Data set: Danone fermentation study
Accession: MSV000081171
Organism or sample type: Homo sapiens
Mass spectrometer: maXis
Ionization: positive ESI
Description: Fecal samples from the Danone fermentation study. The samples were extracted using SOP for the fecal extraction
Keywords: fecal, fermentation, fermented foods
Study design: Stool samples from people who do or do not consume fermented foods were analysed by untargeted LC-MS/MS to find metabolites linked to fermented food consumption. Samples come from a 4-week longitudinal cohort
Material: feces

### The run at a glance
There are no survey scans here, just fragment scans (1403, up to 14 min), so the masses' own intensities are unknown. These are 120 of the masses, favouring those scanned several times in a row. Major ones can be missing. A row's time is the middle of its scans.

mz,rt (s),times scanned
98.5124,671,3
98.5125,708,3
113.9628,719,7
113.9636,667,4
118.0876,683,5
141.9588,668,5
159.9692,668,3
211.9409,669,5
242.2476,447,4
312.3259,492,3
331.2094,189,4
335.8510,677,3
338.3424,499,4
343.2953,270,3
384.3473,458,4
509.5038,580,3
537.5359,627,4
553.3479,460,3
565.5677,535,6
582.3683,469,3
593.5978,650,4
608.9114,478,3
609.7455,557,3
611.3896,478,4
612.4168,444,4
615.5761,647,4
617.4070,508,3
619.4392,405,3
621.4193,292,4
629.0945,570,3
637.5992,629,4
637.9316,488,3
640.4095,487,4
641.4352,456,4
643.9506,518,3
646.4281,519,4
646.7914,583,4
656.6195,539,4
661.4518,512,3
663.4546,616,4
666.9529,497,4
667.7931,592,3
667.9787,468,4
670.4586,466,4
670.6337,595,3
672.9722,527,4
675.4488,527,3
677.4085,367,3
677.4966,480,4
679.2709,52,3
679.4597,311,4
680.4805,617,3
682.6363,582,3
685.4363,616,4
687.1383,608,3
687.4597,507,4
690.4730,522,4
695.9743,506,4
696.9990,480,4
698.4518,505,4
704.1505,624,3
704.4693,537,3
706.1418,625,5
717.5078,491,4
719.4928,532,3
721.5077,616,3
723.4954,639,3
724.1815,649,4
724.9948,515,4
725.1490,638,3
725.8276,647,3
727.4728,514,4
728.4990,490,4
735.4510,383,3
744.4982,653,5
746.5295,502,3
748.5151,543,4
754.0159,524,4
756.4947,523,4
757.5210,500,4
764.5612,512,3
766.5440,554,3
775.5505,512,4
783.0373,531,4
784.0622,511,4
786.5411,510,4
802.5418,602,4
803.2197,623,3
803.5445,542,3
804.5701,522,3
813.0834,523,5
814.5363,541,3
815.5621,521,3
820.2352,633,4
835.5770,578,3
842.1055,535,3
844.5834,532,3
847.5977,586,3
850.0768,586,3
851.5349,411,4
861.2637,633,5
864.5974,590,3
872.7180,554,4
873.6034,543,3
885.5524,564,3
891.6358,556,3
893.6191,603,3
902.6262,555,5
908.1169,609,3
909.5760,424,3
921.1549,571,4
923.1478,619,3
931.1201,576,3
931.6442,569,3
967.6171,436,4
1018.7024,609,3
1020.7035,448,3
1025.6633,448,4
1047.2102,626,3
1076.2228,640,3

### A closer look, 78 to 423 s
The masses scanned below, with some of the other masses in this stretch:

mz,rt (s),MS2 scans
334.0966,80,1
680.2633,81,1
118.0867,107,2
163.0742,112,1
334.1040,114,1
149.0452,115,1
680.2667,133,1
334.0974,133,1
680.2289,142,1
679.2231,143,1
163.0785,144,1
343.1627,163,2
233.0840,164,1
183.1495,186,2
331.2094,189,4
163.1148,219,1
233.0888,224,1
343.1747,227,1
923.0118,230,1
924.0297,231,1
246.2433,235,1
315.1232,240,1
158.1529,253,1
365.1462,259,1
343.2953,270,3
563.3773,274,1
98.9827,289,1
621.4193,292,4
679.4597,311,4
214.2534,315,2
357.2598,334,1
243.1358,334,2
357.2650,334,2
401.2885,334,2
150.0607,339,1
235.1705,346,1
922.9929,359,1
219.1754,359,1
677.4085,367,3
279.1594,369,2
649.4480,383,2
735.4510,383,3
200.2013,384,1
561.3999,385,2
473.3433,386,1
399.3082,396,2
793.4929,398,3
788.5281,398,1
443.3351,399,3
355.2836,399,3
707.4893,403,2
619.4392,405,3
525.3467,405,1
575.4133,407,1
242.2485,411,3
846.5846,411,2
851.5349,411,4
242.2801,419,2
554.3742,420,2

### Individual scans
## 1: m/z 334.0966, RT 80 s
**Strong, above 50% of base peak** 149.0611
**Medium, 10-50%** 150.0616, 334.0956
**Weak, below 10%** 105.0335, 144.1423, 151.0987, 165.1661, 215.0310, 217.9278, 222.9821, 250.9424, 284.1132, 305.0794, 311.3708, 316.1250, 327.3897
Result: No confident formula. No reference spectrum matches.

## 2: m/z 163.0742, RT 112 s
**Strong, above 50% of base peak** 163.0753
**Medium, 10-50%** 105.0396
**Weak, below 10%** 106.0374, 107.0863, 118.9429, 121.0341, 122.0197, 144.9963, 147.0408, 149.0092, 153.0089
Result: Ion formula probably C10H11O2+. This scan alone may not settle the call.

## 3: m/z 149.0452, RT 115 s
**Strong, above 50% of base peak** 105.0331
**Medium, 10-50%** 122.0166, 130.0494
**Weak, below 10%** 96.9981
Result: Ion formula probably C6H13S2+.

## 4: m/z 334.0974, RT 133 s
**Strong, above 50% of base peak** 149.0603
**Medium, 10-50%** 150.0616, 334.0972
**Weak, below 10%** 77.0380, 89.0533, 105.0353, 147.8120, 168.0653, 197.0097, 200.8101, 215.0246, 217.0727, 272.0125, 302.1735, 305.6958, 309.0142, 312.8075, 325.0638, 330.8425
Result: No confident formula. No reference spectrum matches.

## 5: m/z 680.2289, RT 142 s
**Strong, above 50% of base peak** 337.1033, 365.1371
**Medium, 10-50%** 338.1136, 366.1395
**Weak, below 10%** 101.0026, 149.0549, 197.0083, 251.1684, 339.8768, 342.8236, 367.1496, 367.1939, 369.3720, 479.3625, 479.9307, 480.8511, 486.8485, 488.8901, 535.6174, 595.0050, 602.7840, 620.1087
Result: Tentative formulas, best first: C30H38N3O15+ 0.09. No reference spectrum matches.

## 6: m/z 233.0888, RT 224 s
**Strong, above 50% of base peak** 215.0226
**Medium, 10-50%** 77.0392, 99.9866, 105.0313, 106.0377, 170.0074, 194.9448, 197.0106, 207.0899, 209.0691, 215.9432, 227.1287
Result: Small ions: 77.0392 C6H5+. No confident formula. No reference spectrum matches.

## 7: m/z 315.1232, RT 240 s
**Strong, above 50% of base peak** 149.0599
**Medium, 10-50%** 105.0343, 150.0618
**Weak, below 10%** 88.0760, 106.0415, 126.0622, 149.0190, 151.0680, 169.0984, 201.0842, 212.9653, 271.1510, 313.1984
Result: [M+H]+ of C18H18O5, probably Diethylene glycol dibenzoate, O=C(OCCOCCOC(=O)c1ccccc1)c1ccccc1. This scan alone may not settle the call.
Annotated peaks: 105.0343: C7H5O+ benzoyl | 149.0599: C9H9O2+ loss of C9H10O3
Possible structures for C18H18O5 [M+H]+ (probability): 0.83 Diethylene glycol dibenzoate, O=C(OCCOCCOC(=O)c1ccccc1)c1ccccc1 | 0.17 other

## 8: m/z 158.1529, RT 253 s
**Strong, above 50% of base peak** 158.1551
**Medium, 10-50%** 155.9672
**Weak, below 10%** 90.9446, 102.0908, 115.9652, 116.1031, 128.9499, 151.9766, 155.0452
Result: Ion formula probably C9H20NO+. This scan alone may not settle the call.

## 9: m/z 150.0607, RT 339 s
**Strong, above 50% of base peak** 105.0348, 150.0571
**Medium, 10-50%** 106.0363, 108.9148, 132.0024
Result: Ion formula probably C7H10NaO2+. The selected precursor is its M+1 isotope peak.

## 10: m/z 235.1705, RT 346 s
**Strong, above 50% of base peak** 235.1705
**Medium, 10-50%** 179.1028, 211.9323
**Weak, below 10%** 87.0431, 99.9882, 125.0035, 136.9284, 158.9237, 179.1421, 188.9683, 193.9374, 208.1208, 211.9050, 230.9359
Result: The ion is C15H23O2+. This scan alone may not settle the call.

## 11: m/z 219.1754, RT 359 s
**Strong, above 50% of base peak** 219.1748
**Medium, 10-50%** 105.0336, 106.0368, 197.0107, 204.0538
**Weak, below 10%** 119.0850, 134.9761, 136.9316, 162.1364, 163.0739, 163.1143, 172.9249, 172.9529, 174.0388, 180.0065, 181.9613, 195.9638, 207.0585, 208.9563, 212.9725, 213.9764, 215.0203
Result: Ion formula probably C15H23O+. This scan alone may not settle the call.

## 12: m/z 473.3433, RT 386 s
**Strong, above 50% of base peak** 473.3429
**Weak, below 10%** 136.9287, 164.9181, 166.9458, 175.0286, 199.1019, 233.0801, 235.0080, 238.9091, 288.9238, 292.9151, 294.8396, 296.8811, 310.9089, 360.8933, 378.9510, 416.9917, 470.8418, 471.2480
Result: Ion formula probably C24H50NaO7+. This scan alone may not settle the call.

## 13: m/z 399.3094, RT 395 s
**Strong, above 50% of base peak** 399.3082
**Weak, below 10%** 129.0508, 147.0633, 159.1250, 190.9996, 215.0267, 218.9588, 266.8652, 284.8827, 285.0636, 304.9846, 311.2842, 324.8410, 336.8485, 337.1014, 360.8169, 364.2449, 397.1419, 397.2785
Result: The ion is C21H44NaO5+. Another ion of the same compound would help confirm this.

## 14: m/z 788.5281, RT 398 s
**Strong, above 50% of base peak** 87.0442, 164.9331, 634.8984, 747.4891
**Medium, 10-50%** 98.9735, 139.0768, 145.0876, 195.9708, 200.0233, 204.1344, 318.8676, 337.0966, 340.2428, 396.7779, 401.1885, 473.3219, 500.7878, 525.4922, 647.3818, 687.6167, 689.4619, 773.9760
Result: Small ions: 87.0442 C4H7O2+. No confident formula. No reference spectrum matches.

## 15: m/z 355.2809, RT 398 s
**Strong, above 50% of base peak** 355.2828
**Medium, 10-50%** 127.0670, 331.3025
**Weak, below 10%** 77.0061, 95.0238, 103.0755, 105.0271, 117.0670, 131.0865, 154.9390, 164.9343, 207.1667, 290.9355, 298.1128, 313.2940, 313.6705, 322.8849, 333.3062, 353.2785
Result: The ion is C19H40NaO4+. Another ion of the same compound would help confirm this.

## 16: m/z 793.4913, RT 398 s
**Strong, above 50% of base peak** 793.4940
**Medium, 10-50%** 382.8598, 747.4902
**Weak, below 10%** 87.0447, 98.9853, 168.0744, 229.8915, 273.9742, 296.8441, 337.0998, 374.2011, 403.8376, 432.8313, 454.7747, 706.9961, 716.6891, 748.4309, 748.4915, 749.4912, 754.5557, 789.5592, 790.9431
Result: Precursor loses C2H7N to 748.4309. Small ions: 87.0447 C4H7O2+. No confident formula. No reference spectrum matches.

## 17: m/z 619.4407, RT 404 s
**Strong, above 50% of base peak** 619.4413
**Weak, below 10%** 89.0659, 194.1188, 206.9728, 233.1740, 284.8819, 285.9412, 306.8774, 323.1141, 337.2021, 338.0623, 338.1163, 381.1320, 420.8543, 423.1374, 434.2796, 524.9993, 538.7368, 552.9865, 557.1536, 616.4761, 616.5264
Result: Ion formula probably C31H64NaO10+. Another ion of the same compound would help confirm this.

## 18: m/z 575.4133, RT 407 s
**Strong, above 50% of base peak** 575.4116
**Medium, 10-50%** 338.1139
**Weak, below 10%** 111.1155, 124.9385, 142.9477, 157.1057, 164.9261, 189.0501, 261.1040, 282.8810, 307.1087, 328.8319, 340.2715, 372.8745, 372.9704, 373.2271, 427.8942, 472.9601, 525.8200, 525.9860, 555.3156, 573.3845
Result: The ion is C29H60NaO9+. Another ion of the same compound would help confirm this.

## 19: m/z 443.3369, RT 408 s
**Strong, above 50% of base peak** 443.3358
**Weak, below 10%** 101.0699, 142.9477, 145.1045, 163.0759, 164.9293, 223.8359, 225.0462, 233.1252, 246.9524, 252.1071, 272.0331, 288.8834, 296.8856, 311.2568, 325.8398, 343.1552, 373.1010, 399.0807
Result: Ion formula probably C23H48NaO6+. Another ion of the same compound would help confirm this.

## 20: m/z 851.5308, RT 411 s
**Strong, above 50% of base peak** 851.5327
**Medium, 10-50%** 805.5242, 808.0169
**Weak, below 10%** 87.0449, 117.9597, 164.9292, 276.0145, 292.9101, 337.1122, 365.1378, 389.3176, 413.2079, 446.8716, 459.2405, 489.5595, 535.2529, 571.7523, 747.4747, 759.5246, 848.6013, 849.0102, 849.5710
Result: Precursor loses CH2O2 to 805.5242. Small ions: 87.0449 C4H7O2+. No confident formula. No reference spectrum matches.

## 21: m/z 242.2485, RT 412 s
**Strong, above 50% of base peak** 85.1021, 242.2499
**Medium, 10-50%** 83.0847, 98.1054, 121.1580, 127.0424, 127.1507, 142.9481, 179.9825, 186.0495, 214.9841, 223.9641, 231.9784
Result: Ion formula probably C15H32NO+. This scan alone may not settle the call.

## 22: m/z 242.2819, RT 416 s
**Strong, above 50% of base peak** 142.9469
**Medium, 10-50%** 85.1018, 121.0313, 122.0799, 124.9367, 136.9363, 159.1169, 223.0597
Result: No confident formula. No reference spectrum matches.

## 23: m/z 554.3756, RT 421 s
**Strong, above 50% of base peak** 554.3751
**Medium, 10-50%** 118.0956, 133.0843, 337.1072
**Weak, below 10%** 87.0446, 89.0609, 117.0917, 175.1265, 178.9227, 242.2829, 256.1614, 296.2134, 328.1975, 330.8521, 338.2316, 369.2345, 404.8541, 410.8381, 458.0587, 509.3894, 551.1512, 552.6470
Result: Small ions: 117.0917 C6H13O2+, 87.0446 C4H7O2+. No confident formula. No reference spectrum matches.

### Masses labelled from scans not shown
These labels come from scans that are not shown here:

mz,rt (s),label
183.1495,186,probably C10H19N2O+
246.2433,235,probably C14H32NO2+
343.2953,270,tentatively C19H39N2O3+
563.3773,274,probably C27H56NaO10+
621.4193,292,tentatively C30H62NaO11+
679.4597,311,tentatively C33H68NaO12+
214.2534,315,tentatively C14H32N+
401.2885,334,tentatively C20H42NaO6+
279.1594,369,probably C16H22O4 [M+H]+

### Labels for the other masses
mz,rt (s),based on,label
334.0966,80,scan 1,unknown
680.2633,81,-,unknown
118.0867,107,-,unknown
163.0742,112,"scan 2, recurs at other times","tentatively C10H11O2+ (perhaps background, or a peak's tail)"
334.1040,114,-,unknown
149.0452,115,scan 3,tentatively C6H13S2+
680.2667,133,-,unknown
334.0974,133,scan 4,unknown
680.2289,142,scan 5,unknown
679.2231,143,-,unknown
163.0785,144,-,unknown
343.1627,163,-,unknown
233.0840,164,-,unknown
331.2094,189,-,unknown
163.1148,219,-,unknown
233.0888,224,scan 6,unknown
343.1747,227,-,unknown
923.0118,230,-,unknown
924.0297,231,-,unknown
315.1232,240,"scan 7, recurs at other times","likely Diethylene glycol dibenzoate, C18H18O5 [M+H]+, usually a lab contaminant (perhaps background, or a peak's tail)"
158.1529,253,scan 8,tentatively C9H20NO+
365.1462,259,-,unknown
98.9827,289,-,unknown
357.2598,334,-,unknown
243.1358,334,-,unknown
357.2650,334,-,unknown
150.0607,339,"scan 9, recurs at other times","perhaps an isotope peak of C7H10NaO2+ (perhaps background, or a peak's tail)"
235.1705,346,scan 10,probably C15H23O2+
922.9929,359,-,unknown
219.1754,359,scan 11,tentatively C15H23O+
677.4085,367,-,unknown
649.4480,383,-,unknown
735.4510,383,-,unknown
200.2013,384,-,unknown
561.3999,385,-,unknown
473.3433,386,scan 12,tentatively C24H50NaO7+
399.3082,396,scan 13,probably C21H44NaO5+
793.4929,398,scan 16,unknown
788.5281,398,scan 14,unknown
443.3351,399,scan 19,tentatively C23H48NaO6+
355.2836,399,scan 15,probably C19H40NaO4+
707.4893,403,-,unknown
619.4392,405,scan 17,tentatively C31H64NaO10+
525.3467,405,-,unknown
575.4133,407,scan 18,probably C29H60NaO9+
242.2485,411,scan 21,tentatively C15H32NO+
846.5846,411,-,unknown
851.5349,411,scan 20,unknown
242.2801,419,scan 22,unknown
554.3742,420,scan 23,unknown